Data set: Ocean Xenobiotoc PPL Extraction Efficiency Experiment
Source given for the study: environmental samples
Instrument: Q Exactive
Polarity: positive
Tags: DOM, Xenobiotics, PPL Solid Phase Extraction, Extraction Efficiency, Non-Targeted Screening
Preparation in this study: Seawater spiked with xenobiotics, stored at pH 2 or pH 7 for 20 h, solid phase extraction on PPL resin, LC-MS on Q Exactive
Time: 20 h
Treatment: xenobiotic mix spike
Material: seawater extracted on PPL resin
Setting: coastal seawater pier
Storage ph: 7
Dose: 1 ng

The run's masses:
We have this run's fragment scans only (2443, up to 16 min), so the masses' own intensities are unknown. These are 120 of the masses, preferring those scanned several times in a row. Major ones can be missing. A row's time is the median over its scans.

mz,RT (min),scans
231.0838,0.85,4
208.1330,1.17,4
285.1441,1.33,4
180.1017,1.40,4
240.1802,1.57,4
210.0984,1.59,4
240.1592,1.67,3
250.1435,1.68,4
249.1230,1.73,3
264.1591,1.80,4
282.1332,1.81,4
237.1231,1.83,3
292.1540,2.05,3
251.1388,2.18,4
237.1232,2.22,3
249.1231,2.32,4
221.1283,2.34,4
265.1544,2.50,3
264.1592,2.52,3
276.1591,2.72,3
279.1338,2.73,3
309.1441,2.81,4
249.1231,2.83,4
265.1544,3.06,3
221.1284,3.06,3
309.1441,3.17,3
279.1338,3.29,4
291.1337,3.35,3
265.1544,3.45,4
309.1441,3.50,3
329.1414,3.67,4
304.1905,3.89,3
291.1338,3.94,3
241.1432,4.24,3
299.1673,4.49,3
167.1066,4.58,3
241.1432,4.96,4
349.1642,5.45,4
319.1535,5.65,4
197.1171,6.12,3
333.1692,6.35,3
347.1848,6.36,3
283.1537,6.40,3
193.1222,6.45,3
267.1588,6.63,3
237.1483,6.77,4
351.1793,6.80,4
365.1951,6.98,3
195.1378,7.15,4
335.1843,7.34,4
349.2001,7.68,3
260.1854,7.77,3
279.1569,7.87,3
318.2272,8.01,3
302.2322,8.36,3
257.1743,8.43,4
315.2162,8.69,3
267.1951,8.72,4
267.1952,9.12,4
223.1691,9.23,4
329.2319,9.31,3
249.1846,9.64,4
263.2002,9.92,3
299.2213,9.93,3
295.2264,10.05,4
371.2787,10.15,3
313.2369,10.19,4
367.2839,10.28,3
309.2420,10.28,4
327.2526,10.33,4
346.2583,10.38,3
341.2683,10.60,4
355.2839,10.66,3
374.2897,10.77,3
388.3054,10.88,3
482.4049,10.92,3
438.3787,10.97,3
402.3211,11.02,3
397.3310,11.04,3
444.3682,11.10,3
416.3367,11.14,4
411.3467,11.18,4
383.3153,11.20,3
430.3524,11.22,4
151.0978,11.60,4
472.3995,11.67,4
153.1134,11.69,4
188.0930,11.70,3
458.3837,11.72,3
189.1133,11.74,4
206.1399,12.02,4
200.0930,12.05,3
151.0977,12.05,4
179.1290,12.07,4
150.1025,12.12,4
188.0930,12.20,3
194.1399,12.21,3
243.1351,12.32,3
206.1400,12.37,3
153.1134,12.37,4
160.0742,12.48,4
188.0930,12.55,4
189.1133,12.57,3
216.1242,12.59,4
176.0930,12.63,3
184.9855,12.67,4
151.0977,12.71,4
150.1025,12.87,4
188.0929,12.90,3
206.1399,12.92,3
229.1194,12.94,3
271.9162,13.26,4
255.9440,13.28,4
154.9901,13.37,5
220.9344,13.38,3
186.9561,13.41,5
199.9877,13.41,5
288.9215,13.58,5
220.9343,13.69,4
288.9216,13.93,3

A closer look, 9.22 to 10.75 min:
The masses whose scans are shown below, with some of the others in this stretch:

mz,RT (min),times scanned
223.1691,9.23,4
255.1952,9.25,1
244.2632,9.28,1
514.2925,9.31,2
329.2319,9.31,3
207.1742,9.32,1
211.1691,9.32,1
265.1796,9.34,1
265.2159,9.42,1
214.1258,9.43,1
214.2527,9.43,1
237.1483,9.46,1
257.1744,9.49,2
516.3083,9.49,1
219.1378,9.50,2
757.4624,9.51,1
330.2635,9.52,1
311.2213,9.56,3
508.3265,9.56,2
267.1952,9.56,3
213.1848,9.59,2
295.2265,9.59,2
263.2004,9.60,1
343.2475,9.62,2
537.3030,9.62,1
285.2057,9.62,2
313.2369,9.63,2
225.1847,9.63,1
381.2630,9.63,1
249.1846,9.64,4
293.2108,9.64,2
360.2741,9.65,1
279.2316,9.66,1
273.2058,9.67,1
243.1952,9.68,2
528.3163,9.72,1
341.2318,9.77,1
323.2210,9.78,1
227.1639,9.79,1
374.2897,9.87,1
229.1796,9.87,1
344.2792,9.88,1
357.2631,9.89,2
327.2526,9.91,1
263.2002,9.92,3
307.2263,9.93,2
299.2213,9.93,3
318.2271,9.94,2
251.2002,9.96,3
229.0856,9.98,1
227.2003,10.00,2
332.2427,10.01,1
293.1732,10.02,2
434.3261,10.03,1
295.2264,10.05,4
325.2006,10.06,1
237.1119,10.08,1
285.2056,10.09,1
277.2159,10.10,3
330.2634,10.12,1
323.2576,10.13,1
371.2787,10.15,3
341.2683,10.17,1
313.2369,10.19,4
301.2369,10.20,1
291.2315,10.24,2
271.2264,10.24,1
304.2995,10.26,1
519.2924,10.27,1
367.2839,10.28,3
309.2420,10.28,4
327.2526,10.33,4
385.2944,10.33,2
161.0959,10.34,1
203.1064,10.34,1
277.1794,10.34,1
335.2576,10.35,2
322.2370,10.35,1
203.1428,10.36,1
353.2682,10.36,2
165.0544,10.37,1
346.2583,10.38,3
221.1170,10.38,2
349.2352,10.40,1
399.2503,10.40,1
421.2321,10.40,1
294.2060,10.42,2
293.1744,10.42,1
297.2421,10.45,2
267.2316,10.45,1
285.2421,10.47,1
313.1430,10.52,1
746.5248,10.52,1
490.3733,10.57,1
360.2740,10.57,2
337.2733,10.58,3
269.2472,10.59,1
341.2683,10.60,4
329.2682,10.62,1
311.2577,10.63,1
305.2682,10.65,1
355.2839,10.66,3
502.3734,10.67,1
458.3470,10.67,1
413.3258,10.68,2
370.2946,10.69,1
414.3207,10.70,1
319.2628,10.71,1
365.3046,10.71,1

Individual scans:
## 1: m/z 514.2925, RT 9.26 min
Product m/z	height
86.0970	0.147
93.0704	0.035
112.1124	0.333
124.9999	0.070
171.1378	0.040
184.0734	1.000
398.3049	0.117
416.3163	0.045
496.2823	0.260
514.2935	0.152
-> lysophosphatidylcholine; LPC 18:5; C26H44NO7P; [M+H]+.
Fragment ions: 86.0970 C5H12N+; 112.1124 C7H14N+; 124.9999 C2H6O4P+; 171.1378 C10H19O2+; 184.0734 C5H15NO4P+; 416.3163 C26H42NO3+ loss of H3PO4; 496.2823 C26H43NO6P+ loss of H2O; 514.2935 C26H45NO7P+ (precursor)

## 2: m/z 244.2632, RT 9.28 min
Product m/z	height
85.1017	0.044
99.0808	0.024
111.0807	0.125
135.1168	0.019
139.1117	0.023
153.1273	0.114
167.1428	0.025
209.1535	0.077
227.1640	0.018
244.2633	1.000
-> Best ion formula, uncertain: C15H34NO+.

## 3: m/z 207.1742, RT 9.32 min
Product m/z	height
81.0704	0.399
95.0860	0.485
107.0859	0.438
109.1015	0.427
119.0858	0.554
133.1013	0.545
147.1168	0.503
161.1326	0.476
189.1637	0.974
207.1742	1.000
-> Composition C14H23O+; not identified further. Estimated probability 1.00.
Fragment ions: 81.0704 C6H9+ loss of C8H14O; 95.0860 C7H11+ loss of C7H12O; 107.0859 C8H11+ loss of C6H12O; 109.1015 C8H13+ loss of C6H10O; 119.0858 C9H11+ loss of C5H12O; 147.1168 C11H15+ loss of C3H8O; 161.1326 C12H17+ loss of C2H6O; 189.1637 C14H21+ loss of H2O; 207.1742 C14H23O+ (precursor)

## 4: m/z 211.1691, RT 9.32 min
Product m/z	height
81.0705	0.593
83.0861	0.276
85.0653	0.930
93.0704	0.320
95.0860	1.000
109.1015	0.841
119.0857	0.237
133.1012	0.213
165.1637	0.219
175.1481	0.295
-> Composition C13H23O2+; not identified further. Estimated probability 1.00.
Fragment ions: 81.0705 C6H9+ loss of C7H14O2; 83.0861 C6H11+ loss of C7H12O2; 85.0653 C5H9O+ loss of C8H14O; 93.0704 C7H9+ loss of C6H14O2; 95.0860 C7H11+ loss of C6H12O2; 109.1015 C8H13+ loss of C5H10O2; 165.1637 C12H21+ loss of CH2O2; 175.1481 C13H19+ loss of 2 H2O

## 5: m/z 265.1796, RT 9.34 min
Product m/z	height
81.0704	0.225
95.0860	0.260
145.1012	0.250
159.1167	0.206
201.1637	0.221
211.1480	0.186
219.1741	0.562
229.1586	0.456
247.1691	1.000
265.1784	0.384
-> Level 3: related to the [M+H]+ ion of Damsin, C=C1C(=O)OC2C1CCC(C)C1CCC(=O)C12C, with +CH4 (+16.0313 Da). (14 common, 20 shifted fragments) Likely C16H24O3, observed as [M+H]+. Treat the relationship as a lead only.
Fragment ions: 81.0704 C6H9+ loss of C10H16O3; 95.0860 C7H11+ loss of C9H14O3; 159.1167 C12H15+ loss of C4H10O3; 201.1637 C15H21+ loss of CH2O2 + H2O; 211.1480 C16H19+ loss of 3 H2O; 219.1741 C15H23O+ loss of CH2O2; 229.1586 C16H21O+ loss of 2 H2O; 247.1691 C16H23O2+ loss of H2O; 265.1784 C16H25O3+ (precursor)

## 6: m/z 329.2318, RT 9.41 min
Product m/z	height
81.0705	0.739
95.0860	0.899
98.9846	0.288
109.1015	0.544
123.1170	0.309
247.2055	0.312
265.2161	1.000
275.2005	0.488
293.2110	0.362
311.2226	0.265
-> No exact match. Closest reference: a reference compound, O=C(O)CCCCCCCCCCC(=O)CCCCC(=O)O ([M+H]+ 315.2166), shifted by +14.0157 (+CH2). (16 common, 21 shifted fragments) Formula C18H32O5, [M+H]+. Most simply one more CH2 (methylated form or homolog), position undetermined. Treat the relationship as a lead only.
Fragment ions: 81.0705 C6H9+; 95.0860 C7H11+; 109.1015 C8H13+; 123.1170 C9H15+; 247.2055 C17H27O+; 265.2161 C17H29O2+ loss of CH2O2 + H2O; 275.2005 C18H27O2+ loss of 3 H2O; 293.2110 C18H29O3+ loss of 2 H2O; 311.2226 C18H31O4+ loss of H2O

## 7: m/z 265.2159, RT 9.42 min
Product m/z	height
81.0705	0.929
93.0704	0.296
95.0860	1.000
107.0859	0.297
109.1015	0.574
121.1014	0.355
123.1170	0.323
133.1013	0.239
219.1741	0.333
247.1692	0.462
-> Composition C17H29O2+; not identified further. Estimated probability 1.00. Likely class: Fatty Acyls.
Fragment ions: 81.0705 C6H9+ loss of C11H20O2; 93.0704 C7H9+ loss of C10H20O2; 95.0860 C7H11+ loss of C10H18O2; 107.0859 C8H11+ loss of C9H18O2; 109.1015 C8H13+ loss of C9H16O2; 123.1170 C9H15+ loss of C8H14O2; 219.1741 C15H23O+ loss of C2H6O

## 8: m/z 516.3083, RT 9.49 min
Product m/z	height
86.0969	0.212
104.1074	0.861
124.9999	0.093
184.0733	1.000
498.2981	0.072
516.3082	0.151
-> LPC 18:4, C26H46NO7P, [M+H]+; lysophosphatidylcholine by its class-specific fragments.
Fragment ions: 86.0969 C5H12N+; 104.1074 C5H14NO+; 124.9999 C2H6O4P+; 184.0733 C5H15NO4P+; 498.2981 C26H45NO6P+ loss of H2O; 516.3082 C26H47NO7P+ (precursor)

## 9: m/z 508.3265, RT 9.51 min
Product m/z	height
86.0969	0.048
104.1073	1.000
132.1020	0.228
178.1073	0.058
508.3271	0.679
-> Composition C28H46NO7+; not identified further. Estimated probability 0.93.
Fragment ions: 86.0969 C5H12N+; 104.1073 C5H14NO+; 132.1020 C6H14NO2+; 178.1073 C7H16NO4+; 508.3271 C28H46NO7+ (precursor)

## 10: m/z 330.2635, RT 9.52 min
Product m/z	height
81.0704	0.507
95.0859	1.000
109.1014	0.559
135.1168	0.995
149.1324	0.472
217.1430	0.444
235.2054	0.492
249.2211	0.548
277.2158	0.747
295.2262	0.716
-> C18H36NO4+; most likely C18H32O4 as [M+NH4]+. No structure assigned. Estimated probability 0.99.
Fragment ions: 81.0704 C6H9+; 95.0859 C7H11+; 109.1014 C8H13+; 135.1168 C10H15+; 149.1324 C11H17+; 217.1430 C11H21O4+ loss of C7H15N; 235.2054 C16H27O+; 249.2211 C17H29O+; 277.2158 C18H29O2+ loss of 2 H2O + NH3

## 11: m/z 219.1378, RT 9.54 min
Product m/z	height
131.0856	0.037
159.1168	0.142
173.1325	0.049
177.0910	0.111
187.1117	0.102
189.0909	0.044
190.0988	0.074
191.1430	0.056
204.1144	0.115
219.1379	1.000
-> Composition C14H19O2+; not identified further. Estimated probability 1.00.
Fragment ions: 131.0856 C10H11+ loss of C4H8O2; 159.1168 C12H15+ loss of C2H4O2; 173.1325 C13H17+ loss of CH2O2; 177.0910 C11H13O2+ loss of C3H6; 187.1117 C13H15O+ loss of CH4O; 189.0909 C12H13O2+ loss of C2H6; 190.0988 C12H14O2+•; 191.1430 C13H19O+ loss of CO; 204.1144 C13H16O2+•; 219.1379 C14H19O2+ (precursor)

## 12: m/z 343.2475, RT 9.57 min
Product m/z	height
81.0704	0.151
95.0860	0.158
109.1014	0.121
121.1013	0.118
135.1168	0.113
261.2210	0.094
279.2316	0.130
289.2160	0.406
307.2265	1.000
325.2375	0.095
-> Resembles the [M+H]+ spectrum of 8-hydroxy-8-(3-octyloxiran-2-yl)octanoic acid (CCCCCCCCC1OC1C(O)CCCCCCC(=O)O, m/z 315.2530); the precursor differs by +CO. (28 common, 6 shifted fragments) Likely C19H34O5, observed as [M+H]+. The scaffold is a hypothesis.
Fragment ions: 81.0704 C6H9+; 95.0860 C7H11+; 109.1014 C8H13+; 135.1168 C10H15+; 261.2210 C18H29O+; 279.2316 C18H31O2+ loss of CH2O2 + H2O; 289.2160 C19H29O2+ loss of 3 H2O; 307.2265 C19H31O3+ loss of 2 H2O

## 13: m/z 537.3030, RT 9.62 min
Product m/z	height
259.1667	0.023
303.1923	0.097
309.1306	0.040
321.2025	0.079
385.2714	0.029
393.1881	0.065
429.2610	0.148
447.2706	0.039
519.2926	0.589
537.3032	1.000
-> C27H46NaO9+; most likely C27H46O9 as [M+Na]+. No structure assigned. Estimated probability 0.99.
Fragment ions: 309.1306 C14H22NaO6+; 385.2714 C23H38NaO3+ loss of C4H8O6; 393.1881 C19H30NaO7+ loss of C8H16O2; 429.2610 C24H38NaO5+ loss of C3H8O4; 519.2926 C27H44NaO8+ loss of H2O; 537.3032 C27H46NaO9+ (precursor)

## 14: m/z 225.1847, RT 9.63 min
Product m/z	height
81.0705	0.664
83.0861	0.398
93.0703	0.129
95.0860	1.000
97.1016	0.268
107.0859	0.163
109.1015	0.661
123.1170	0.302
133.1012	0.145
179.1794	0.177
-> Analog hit: FA 20:2 | [M+H]+ | delta -84.0939 | -C6H12. 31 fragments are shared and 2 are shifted. So [M+H]+ of C14H24O2. Likely change: C6H12 fewer (shorter chain).
Fragment ions: 81.0705 C6H9+ loss of C8H16O2; 83.0861 C6H11+ loss of C8H14O2; 93.0703 C7H9+ loss of C7H16O2; 95.0860 C7H11+ loss of C7H14O2; 97.1016 C7H13+ loss of C7H12O2; 107.0859 C8H11+ loss of C6H14O2; 109.1015 C8H13+ loss of C6H12O2; 123.1170 C9H15+ loss of C5H10O2

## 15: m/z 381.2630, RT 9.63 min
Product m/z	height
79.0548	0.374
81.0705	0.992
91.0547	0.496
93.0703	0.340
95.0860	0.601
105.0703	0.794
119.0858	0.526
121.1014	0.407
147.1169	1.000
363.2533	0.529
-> C22H37O5+; most likely C22H36O5 as [M+H]+. No structure assigned. Estimated probability 0.77.
Fragment ions: 79.0548 C6H7+; 81.0705 C6H9+; 91.0547 C7H7+; 93.0703 C7H9+; 95.0860 C7H11+; 105.0703 C8H9+; 119.0858 C9H11+; 147.1169 C11H15+; 363.2533 C22H35O4+ loss of H2O

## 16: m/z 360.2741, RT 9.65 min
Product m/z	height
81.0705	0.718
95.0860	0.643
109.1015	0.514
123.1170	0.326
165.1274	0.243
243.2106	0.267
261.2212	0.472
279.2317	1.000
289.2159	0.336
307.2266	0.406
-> Comes out with scan 12, and the two masses fit one molecule, C19H34O5, as [M+H]+ there and [M+NH4]+ here. That would make the ion C19H38NO5+.
Fragment ions: 81.0705 C6H9+; 95.0860 C7H11+; 109.1015 C8H13+; 123.1170 C9H15+; 165.1274 C11H17O+; 243.2106 C18H27+; 261.2212 C18H29O+; 279.2317 C18H31O2+; 289.2159 C19H29O2+; 307.2266 C19H31O3+ loss of 2 H2O + NH3

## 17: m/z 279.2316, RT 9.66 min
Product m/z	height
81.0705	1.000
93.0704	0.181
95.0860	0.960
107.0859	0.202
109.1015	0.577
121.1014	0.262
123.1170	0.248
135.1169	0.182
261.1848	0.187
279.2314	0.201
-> Composition C18H31O2+; not identified further. Estimated probability 1.00.
Fragment ions: 81.0705 C6H9+ loss of C12H22O2; 93.0704 C7H9+ loss of C11H22O2; 95.0860 C7H11+ loss of C11H20O2; 107.0859 C8H11+ loss of C10H20O2; 109.1015 C8H13+ loss of C10H18O2; 123.1170 C9H15+ loss of C9H16O2; 135.1169 C10H15+ loss of C8H16O2; 279.2314 C18H31O2+ (precursor)

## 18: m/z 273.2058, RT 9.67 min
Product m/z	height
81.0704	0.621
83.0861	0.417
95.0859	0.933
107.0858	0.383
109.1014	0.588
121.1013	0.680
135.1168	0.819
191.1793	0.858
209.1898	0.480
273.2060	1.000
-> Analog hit: Brassylic acid | O=C(O)CCCCCCCCCCCC(=O)O | [M+H]+ | delta +28.0313 | +C2H4. 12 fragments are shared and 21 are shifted. Ion C15H29O4+, neutral C15H28O4. Probably C2H4 more (chain two carbons longer, or two methyls); the site is not known. The formula is firmer than the structure.
Fragment ions: 81.0704 C6H9+ loss of C9H20O4; 83.0861 C6H11+ loss of C9H18O4; 95.0859 C7H11+ loss of C8H18O4; 107.0858 C8H11+; 109.1014 C8H13+ loss of C7H16O4; 135.1168 C10H15+; 191.1793 C14H23+; 209.1898 C14H25O+ loss of CH2O2 + H2O; 273.2060 C15H29O4+ (precursor)

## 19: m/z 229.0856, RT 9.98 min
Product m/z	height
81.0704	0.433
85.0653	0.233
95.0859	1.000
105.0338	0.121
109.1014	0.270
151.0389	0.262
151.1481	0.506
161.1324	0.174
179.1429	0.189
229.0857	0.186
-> C14H13O3+; most likely C14H12O3 as [M+H]+. No structure assigned.

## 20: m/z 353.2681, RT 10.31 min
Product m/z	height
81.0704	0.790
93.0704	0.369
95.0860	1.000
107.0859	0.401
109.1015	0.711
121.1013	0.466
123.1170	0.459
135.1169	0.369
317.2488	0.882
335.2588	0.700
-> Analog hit: FA 20:2 | [M+H]+ | delta +43.9898 | +CO2. (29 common, 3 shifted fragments) So [M+H]+ of C21H36O4. Reads as a carboxyl group added. The link is tentative.
Fragment ions: 81.0704 C6H9+; 93.0704 C7H9+; 95.0860 C7H11+; 107.0859 C8H11+; 109.1015 C8H13+; 123.1170 C9H15+; 135.1169 C10H15+; 317.2488 C21H33O2+ loss of 2 H2O; 335.2588 C21H35O3+ loss of H2O

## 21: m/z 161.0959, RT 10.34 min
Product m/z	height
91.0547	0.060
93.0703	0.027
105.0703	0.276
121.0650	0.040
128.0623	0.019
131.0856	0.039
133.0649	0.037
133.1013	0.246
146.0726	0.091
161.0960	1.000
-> Composition C11H13O+; not identified further. Estimated probability 1.00.
Fragment ions: 91.0547 C7H7+ loss of C4H6O; 93.0703 C7H9+ loss of C4H4O; 105.0703 C8H9+ loss of C3H4O; 121.0650 C8H9O+ loss of C3H4; 131.0856 C10H11+ loss of CH2O; 133.0649 C9H9O+ loss of C2H4; 146.0726 C10H10O+•; 161.0960 C11H13O+ (precursor)

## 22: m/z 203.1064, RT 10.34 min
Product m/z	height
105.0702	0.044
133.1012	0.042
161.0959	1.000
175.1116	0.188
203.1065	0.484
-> Composition C13H15O2+; not identified further. Estimated probability 1.00.
Fragment ions: 105.0702 C8H9+ loss of C5H6O2; 161.0959 C11H13O+ loss of C2H2O; 175.1116 C12H15O+ loss of CO; 203.1065 C13H15O2+ (precursor)

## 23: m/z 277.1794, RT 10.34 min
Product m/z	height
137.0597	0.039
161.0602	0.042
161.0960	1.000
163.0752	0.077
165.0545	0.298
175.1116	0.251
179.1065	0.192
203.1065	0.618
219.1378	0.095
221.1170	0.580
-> Composition C17H25O3+; not identified further. Estimated probability 1.00.
Fragment ions: 161.0602 C10H9O2+ loss of C7H16O; 161.0960 C11H13O+ loss of C6H12O2; 163.0752 C10H11O2+ loss of C7H14O; 165.0545 C9H9O3+ loss of C8H16; 175.1116 C12H15O+ loss of C5H10O2; 179.1065 C11H15O2+ loss of C6H10O; 203.1065 C13H15O2+ loss of C4H10O; 219.1378 C14H19O2+ loss of C3H6O; 221.1170 C13H17O3+ loss of C4H8

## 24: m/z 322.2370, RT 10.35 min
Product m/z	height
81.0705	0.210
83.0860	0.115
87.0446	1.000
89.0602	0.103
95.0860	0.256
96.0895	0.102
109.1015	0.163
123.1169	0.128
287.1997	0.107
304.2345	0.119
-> Composition C19H32NO3+; not identified further. Estimated probability 0.94.
Fragment ions: 81.0705 C6H9+; 83.0860 C6H11+; 87.0446 C4H7O2+; 95.0860 C7H11+; 109.1015 C8H13+; 123.1169 C9H15+ loss of C10H17NO3

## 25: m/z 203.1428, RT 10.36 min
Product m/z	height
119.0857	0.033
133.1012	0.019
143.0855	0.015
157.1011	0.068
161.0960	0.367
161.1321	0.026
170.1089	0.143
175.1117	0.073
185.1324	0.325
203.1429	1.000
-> Composition C14H19O+; not identified further. Estimated probability 1.00.
Fragment ions: 119.0857 C9H11+ loss of C5H8O; 157.1011 C12H13+ loss of C2H6O; 161.0960 C11H13O+ loss of C3H6; 161.1321 C12H17+ loss of C2H2O; 170.1089 C13H14+•; 175.1117 C12H15O+ loss of C2H4; 185.1324 C14H17+ loss of H2O; 203.1429 C14H19O+ (precursor)

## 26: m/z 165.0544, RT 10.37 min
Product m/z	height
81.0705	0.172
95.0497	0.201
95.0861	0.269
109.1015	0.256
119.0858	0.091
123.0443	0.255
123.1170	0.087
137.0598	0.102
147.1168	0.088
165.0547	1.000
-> Composition C9H9O3+; not identified further.

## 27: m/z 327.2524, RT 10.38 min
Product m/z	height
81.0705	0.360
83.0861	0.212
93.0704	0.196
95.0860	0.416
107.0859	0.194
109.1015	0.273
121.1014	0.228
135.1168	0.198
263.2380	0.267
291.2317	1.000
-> Composition C19H35O4+; not identified further. Estimated probability 1.00.
Fragment ions: 81.0705 C6H9+; 83.0861 C6H11+; 93.0704 C7H9+; 95.0860 C7H11+; 107.0859 C8H11+; 109.1015 C8H13+; 135.1168 C10H15+ loss of C9H20O4; 263.2380 C18H31O+ loss of CH2O2 + H2O; 291.2317 C19H31O2+ loss of 2 H2O

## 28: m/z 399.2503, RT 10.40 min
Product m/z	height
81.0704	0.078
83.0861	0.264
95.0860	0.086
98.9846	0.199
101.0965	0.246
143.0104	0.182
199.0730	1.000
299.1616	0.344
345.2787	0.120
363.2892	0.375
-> C18H39O7P, seen as [M+H]+; assigned to Tri(butoxyethyl)phosphate, CCCCOCCOP(=O)(OCCOCCCC)OCCOCCCC. Estimated probability 0.90.
Fragment ions: 81.0704 C6H9+; 83.0861 C6H11+; 95.0860 C7H11+; 98.9846 H4O4P+; 101.0965 C6H13O+ (*CCOCCCC); 143.0104 C2H8O5P+; 199.0730 C6H16O5P+; 299.1616 C12H28O6P+ (*OP(=O)(OCCOCCCC)OCCOCCCC)
Candidates for C18H39O7P [M+H]+, with the chance of each: 0.90 Tri(butoxyethyl)phosphate, CCCCOCCOP(=O)(OCCOCCCC)OCCOCCCC; 0.10 something else

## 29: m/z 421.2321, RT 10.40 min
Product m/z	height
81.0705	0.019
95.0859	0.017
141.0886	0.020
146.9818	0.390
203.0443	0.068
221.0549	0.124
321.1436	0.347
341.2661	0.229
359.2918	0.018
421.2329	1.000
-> Elutes with scan 28, and the two masses fit one molecule, C18H39O7P, as [M+H]+ there and [M+Na]+ here. The ion is then C18H39NaO7P+.
Fragment ions: 81.0705 C6H9+; 95.0859 C7H11+; 141.0886 C6H14NaO2+; 146.9818 C2H5NaO4P+; 203.0443 C6H13NaO4P+; 221.0549 C6H15NaO5P+; 321.1436 C12H27NaO6P+ loss of C6H12O; 341.2661 C18H38NaO4+ loss of HPO3; 421.2329 C18H39NaO7P+ (precursor)
Candidates for C18H39O7P [M+Na]+, with the chance of each: 0.17 Tri(butoxyethyl)phosphate, CCCCOCCOP(=O)(OCCOCCCC)OCCOCCCC; 0.83 something else

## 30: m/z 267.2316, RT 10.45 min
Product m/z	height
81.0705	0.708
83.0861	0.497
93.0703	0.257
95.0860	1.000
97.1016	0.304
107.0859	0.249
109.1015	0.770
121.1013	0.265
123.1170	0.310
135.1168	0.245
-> Composition C17H31O2+; not identified further. Estimated probability 1.00.
Fragment ions: 81.0705 C6H9+ loss of C11H22O2; 83.0861 C6H11+ loss of C11H20O2; 93.0703 C7H9+ loss of C10H22O2; 95.0860 C7H11+ loss of C10H20O2; 97.1016 C7H13+ loss of C10H18O2; 107.0859 C8H11+ loss of C9H20O2; 109.1015 C8H13+ loss of C9H18O2; 123.1170 C9H15+ loss of C8H16O2; 135.1168 C10H15+ loss of C7H16O2

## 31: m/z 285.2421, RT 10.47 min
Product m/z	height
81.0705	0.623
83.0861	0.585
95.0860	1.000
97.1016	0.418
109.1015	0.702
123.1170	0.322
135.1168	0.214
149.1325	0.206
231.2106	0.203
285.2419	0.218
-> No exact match. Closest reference: 8-hydroxy-8-(3-octyloxiran-2-yl)octanoic acid, CCCCCCCCC1OC1C(O)CCCCCCC(=O)O ([M+H]+ 315.2530), shifted by -30.0106 (-CH2O). 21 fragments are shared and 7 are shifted. Likely C17H32O3, observed as [M+H]+. The formula is firmer than the structure.
Fragment ions: 81.0705 C6H9+; 83.0861 C6H11+; 95.0860 C7H11+ loss of C10H22O3; 97.1016 C7H13+ loss of C10H20O3; 109.1015 C8H13+ loss of C9H20O3; 123.1170 C9H15+ loss of C8H18O3; 135.1168 C10H15+; 149.1325 C11H17+; 231.2106 C17H27+ loss of 3 H2O; 285.2419 C17H33O3+ (precursor)

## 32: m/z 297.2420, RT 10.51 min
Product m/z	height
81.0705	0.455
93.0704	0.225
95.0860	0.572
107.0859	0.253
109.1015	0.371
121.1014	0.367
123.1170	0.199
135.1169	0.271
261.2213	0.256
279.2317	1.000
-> Composition C18H33O3+; not identified further. Estimated probability 1.00.
Fragment ions: 81.0705 C6H9+; 93.0704 C7H9+; 95.0860 C7H11+; 107.0859 C8H11+ loss of C10H22O3; 109.1015 C8H13+ loss of C10H20O3; 123.1170 C9H15+ loss of C9H18O3; 135.1169 C10H15+ loss of C8H18O3; 261.2213 C18H29O+ loss of 2 H2O; 279.2317 C18H31O2+ loss of H2O

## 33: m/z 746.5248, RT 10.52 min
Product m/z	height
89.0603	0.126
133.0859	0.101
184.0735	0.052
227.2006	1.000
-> [M+NH4]+ of C36H72O14; a weak lead is CCCCCCCCCCCC(=O)OCCOCCOCCOCCOCCOCCOCCOCCOCCOCCOCCOCCO or something close to it. Estimated probability 0.69.
Fragment ions: 89.0603 C4H9O2+; 227.2006 C14H27O2+

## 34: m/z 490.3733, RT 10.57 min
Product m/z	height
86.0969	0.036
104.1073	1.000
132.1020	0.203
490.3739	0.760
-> Composition C26H52NO7+; not identified further. Estimated probability 0.99.
Fragment ions: 104.1073 C5H14NO+; 132.1020 C6H14NO2+; 490.3739 C26H52NO7+ (precursor)

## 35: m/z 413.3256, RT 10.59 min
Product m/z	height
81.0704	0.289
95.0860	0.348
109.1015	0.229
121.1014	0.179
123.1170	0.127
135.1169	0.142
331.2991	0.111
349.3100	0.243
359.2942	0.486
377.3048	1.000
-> C24H45O5+; most likely C24H44O5 as [M+H]+. No structure assigned. Estimated probability 0.77.
Fragment ions: 81.0704 C6H9+; 95.0860 C7H11+; 109.1015 C8H13+; 123.1170 C9H15+; 135.1169 C10H15+; 349.3100 C23H41O2+ loss of CH2O2 + H2O; 359.2942 C24H39O2+ loss of 3 H2O; 377.3048 C24H41O3+ loss of 2 H2O

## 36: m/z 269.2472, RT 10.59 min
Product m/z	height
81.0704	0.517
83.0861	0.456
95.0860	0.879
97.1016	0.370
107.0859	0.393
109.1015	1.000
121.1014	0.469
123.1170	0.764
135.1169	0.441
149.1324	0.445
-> C17H33O2+; most likely C17H32O2 as [M+H]+. No structure assigned. Estimated probability 0.83.
Fragment ions: 81.0704 C6H9+ loss of C11H24O2; 83.0861 C6H11+ loss of C11H22O2; 95.0860 C7H11+ loss of C10H22O2; 97.1016 C7H13+ loss of C10H20O2; 107.0859 C8H11+; 109.1015 C8H13+ loss of C9H20O2; 123.1170 C9H15+ loss of C8H18O2; 135.1169 C10H15+

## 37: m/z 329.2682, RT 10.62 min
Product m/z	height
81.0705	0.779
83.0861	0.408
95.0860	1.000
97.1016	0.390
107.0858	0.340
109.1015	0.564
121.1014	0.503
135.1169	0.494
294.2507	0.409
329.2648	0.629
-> C19H36O4, [M+H]+: MG 16:1 or an isomer (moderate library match). Alternative with the same formula: Avocadene 1-acetate.
Fragment ions: 81.0705 C6H9+; 83.0861 C6H11+; 95.0860 C7H11+; 97.1016 C7H13+; 107.0858 C8H11+; 109.1015 C8H13+; 135.1169 C10H15+

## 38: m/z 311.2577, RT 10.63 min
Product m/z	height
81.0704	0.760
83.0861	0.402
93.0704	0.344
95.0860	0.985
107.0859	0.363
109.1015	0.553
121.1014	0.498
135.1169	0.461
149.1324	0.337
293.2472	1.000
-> Elutes with scan 37, and the two masses fit one molecule, C19H36O4, as [M+H]+ there and [M+H-H2O]+ here. So this ion is probably C19H35O3+.
Fragment ions: 81.0704 C6H9+; 83.0861 C6H11+; 93.0704 C7H9+; 95.0860 C7H11+; 107.0859 C8H11+; 109.1015 C8H13+; 135.1169 C10H15+ loss of C9H20O3; 149.1324 C11H17+ loss of C8H18O3; 293.2472 C19H33O2+ loss of H2O

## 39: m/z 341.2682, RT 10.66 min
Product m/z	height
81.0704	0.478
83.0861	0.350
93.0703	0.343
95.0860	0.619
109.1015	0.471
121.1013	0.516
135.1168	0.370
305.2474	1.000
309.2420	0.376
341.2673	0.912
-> Composition C20H37O4+; not identified further. Estimated probability 1.00.
Fragment ions: 81.0704 C6H9+; 83.0861 C6H11+; 93.0703 C7H9+; 95.0860 C7H11+; 109.1015 C8H13+; 135.1168 C10H15+; 305.2474 C20H33O2+ loss of 2 H2O; 309.2420 C19H33O3+ loss of CH4O; 341.2673 C20H37O4+ (precursor)

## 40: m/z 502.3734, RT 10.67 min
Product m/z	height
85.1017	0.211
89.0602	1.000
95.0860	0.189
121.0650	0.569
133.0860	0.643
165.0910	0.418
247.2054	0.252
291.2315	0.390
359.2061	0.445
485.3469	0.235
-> Composition C27H52NO7+; not identified further. Estimated probability 1.00.
Fragment ions: 85.1017 C6H13+; 95.0860 C7H11+; 121.0650 C8H9O+; 165.0910 C10H13O2+; 247.2054 C17H27O+; 359.2061 C18H31O7+ loss of C9H21N; 485.3469 C27H49O7+ loss of NH3

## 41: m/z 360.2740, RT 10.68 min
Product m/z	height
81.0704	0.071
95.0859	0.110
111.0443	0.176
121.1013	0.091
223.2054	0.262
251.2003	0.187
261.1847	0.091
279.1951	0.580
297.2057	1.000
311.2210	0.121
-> C19H38NO5+; most likely C19H34O5 as [M+NH4]+. No structure assigned. Estimated probability 0.96.
Fragment ions: 81.0704 C6H9+; 95.0859 C7H11+; 111.0443 C6H7O2+; 223.2054 C15H27O+ loss of C4H11NO4; 251.2003 C16H27O2+; 261.1847 C17H25O2+; 279.1951 C17H27O3+; 297.2057 C17H29O4+

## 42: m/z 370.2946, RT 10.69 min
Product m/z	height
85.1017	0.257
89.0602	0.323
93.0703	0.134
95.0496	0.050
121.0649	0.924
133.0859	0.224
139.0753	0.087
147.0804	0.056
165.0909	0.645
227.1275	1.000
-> C21H40NO4+; most likely C21H36O4 as [M+NH4]+. No structure assigned. Estimated probability 0.99.
Fragment ions: 85.1017 C6H13+; 93.0703 C7H9+; 95.0496 C6H7O+; 121.0649 C8H9O+; 139.0753 C8H11O2+; 147.0804 C10H11O+; 165.0909 C10H13O2+; 227.1275 C12H19O4+ loss of C9H21N
Candidates for C21H36O4 [M+NH4]+, with the chance of each: 0.29 CCCCCCC(C)(C)c1ccc(OCCOCCOCCO)cc1; 0.71 something else

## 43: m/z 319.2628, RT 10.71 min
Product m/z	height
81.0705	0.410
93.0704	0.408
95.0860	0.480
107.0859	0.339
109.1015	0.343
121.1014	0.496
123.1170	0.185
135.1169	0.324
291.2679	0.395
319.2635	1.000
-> Composition C21H35O2+; not identified further. Estimated probability 1.00.
Fragment ions: 81.0705 C6H9+; 93.0704 C7H9+; 95.0860 C7H11+; 107.0859 C8H11+; 109.1015 C8H13+; 123.1170 C9H15+ loss of C12H20O2; 135.1169 C10H15+ loss of C11H20O2; 291.2679 C20H35O+ loss of CO; 319.2635 C21H35O2+ (precursor)

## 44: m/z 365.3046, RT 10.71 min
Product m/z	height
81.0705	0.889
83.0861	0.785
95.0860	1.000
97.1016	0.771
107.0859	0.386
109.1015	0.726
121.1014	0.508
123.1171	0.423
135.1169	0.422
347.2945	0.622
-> Composition C23H41O3+; not identified further. Estimated probability 1.00.
Fragment ions: 81.0705 C6H9+; 83.0861 C6H11+; 95.0860 C7H11+; 97.1016 C7H13+; 107.0859 C8H11+; 109.1015 C8H13+; 123.1171 C9H15+; 135.1169 C10H15+; 347.2945 C23H39O2+ loss of H2O

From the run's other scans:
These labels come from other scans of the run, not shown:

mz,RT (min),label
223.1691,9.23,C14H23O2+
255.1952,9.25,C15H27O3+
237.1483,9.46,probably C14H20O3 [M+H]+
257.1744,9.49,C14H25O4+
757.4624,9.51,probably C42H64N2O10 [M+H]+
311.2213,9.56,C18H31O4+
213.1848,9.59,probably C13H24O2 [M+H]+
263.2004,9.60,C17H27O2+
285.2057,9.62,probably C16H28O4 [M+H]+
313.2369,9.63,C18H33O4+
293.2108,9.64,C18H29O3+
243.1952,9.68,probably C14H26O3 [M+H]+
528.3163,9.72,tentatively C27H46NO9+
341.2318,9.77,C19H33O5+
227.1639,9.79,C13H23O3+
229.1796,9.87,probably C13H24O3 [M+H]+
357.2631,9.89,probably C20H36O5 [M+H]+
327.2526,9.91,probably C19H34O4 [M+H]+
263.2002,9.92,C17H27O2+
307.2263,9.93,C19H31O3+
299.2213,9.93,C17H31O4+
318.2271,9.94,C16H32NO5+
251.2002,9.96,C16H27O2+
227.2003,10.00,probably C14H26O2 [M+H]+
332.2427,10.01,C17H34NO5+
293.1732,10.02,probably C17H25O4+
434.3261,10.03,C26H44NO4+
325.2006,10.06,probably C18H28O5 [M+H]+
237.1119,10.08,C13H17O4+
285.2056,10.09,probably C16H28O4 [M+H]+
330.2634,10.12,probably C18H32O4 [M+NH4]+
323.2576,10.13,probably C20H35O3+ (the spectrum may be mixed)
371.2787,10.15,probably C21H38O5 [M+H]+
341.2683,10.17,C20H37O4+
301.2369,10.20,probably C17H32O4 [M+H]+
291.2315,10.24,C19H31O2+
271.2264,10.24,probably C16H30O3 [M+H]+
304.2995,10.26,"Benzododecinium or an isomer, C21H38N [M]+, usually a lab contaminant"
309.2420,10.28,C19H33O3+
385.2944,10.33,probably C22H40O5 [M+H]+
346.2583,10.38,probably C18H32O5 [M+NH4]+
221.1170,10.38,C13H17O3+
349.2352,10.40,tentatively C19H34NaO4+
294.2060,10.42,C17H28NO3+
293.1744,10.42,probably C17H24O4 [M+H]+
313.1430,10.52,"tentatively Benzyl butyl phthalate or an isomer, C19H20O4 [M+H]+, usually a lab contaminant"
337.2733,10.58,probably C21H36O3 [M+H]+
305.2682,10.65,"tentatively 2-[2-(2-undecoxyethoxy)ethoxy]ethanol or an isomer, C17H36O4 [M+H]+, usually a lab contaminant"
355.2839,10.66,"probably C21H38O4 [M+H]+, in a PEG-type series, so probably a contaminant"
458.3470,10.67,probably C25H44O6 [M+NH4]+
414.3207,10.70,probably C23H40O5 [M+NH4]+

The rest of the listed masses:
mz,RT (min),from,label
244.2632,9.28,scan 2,tentatively C15H34NO+
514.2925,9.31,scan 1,"LPC 18:5, C26H44NO7P [M+H]+"
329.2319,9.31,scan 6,probably C18H32O5 [M+H]+
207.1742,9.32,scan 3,C14H23O+
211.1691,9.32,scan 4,C13H23O2+
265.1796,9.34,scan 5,probably C16H24O3 [M+H]+
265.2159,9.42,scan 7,C17H29O2+
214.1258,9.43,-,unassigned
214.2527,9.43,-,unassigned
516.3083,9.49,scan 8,"LPC 18:4, C26H46NO7P [M+H]+"
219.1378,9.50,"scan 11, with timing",probably [M+H-H2O]+ of the molecule that gives 237.1483 (C14H20O3)
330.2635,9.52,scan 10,probably C18H32O4 [M+NH4]+
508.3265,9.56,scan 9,C28H46NO7+
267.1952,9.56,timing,probably [M+H-H2O]+ of the molecule that gives 285.2057 (C16H28O4)
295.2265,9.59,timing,probably [M+H-H2O]+ of the molecule that gives 330.2635 (C18H32O4)
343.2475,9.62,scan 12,probably C19H34O5 [M+H]+
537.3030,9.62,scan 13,probably C27H46O9 [M+Na]+
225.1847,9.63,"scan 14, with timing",probably [M+H-H2O]+ of the molecule that gives 243.1952 (C14H26O3)
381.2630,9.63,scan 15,probably C22H36O5 [M+H]+
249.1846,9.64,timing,probably [M+H-2H2O]+ of the molecule that gives 285.2057 (C16H28O4)
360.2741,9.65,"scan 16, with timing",probably [M+NH4]+ of the molecule that gives 343.2475 (C19H34O5)
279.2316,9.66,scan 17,C18H31O2+
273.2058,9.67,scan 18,probably C15H28O4 [M+H]+
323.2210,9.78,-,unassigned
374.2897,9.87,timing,probably [M+NH4]+ of the molecule that gives 357.2631 (C20H36O5)
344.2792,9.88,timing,probably [M+NH4]+ of the molecule that gives 327.2526 (C19H34O4)
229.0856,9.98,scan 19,probably C14H12O3 [M+H]+
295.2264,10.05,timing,probably [M+H-H2O]+ of the molecule that gives 330.2634 (C18H32O4)
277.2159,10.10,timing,probably [M+H-2H2O]+ of the molecule that gives 330.2634 (C18H32O4)
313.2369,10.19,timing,probably [M+H]+ of the molecule that gives 330.2634 (C18H32O4)
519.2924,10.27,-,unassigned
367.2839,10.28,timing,probably [M+H-H2O]+ of the molecule that gives 385.2944 (C22H40O5)
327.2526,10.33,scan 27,C19H35O4+
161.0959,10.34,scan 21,C11H13O+
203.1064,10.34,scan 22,C13H15O2+
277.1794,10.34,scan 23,C17H25O3+
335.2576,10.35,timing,probably [M+H-H2O]+ of the molecule that gives 353.2682 (C21H36O4)
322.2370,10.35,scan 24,C19H32NO3+
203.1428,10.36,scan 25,C14H19O+
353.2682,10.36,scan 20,probably C21H36O4 [M+H]+
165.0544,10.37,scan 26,probably C9H9O3+
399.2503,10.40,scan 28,"Tri(butoxyethyl)phosphate, C18H39O7P [M+H]+, usually a lab contaminant"
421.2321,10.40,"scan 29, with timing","probably [M+Na]+ of the molecule that gives 399.2503 (Tri(butoxyethyl)phosphate), usually a lab contaminant"
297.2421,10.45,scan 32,C18H33O3+
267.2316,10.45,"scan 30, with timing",probably [M+H-H2O]+ of the molecule that gives 285.2421 (C17H32O3)
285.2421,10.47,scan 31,probably C17H32O3 [M+H]+
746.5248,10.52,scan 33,"tentatively CCCCCCCCCCCC(=O)OCCOCCOCCOCCOCCOCCOCCOCCOCCOCCOCCOCCO or an isomer, C36H72O14 [M+NH4]+, usually a lab contaminant"
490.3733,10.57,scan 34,C26H52NO7+
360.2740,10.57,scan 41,probably C19H34O5 [M+NH4]+
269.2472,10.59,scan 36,probably C17H32O2 [M+H]+
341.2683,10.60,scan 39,C20H37O4+
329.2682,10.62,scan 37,"tentatively MG 16:1 or an isomer, C19H36O4 [M+H]+"
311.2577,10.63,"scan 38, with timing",probably [M+H-H2O]+ of the molecule that gives 329.2682 (tentatively MG 16:1 or an isomer)
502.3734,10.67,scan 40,C27H52NO7+
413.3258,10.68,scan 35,probably C24H44O5 [M+H]+
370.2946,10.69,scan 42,probably C21H36O4 [M+NH4]+
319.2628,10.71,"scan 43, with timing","probably [M+H-2H2O]+ of the molecule that gives 355.2839 (C21H38O4), in a PEG-type series, so probably a contaminant"
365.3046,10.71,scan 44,C23H41O3+

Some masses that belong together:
- At 9.46 min, 2 masses probably come from one molecule, C14H20O3: 237.1483 [M+H]+ and 219.1378 [M+H-H2O]+.
- At 9.52 min, 2 masses probably come from one molecule, C18H32O4: 330.2635 [M+NH4]+ and 295.2265 [M+H-H2O]+.
- At 9.62 min, 2 masses probably come from one molecule, C19H34O5: 343.2475 [M+H]+ and 360.2741 [M+NH4]+.
- At 9.62 min, 3 masses probably come from one molecule, C16H28O4: 285.2057 [M+H]+, 267.1952 [M+H-H2O]+ and 249.1846 [M+H-2H2O]+.
- At 9.68 min, 2 masses probably come from one molecule, C14H26O3: 243.1952 [M+H]+ and 225.1847 [M+H-H2O]+.
- At 9.89 min, 2 masses probably come from one molecule, C20H36O5: 357.2631 [M+H]+ and 374.2897 [M+NH4]+.
- At 9.91 min, 2 masses probably come from one molecule, C19H34O4: 327.2526 [M+H]+ and 344.2792 [M+NH4]+.
- At 10.12 min, 4 masses probably come from one molecule, C18H32O4: 330.2634 [M+NH4]+, 313.2369 [M+H]+, 295.2264 [M+H-H2O]+ and 277.2159 [M+H-2H2O]+.
- At 10.33 min, 2 masses probably come from one molecule, C22H40O5: 385.2944 [M+H]+ and 367.2839 [M+H-H2O]+.
- At 10.36 min, 2 masses probably come from one molecule, C21H36O4: 353.2682 [M+H]+ and 335.2576 [M+H-H2O]+.
- At 10.40 min, 2 masses probably come from one molecule, Tri(butoxyethyl)phosphate (C18H39O7P), usually a lab contaminant: 399.2503 [M+H]+ and 421.2321 [M+Na]+.
- At 10.47 min, 2 masses probably come from one molecule, C17H32O3: 285.2421 [M+H]+ and 267.2316 [M+H-H2O]+.
- At 10.62 min, 2 masses probably come from one molecule, tentatively MG 16:1 or an isomer (C19H36O4): 329.2682 [M+H]+ and 311.2577 [M+H-H2O]+.
- At 10.66 min, 2 masses probably come from one molecule, C21H38O4, in a PEG-type series, so probably a contaminant: 355.2839 [M+H]+ and 319.2628 [M+H-2H2O]+.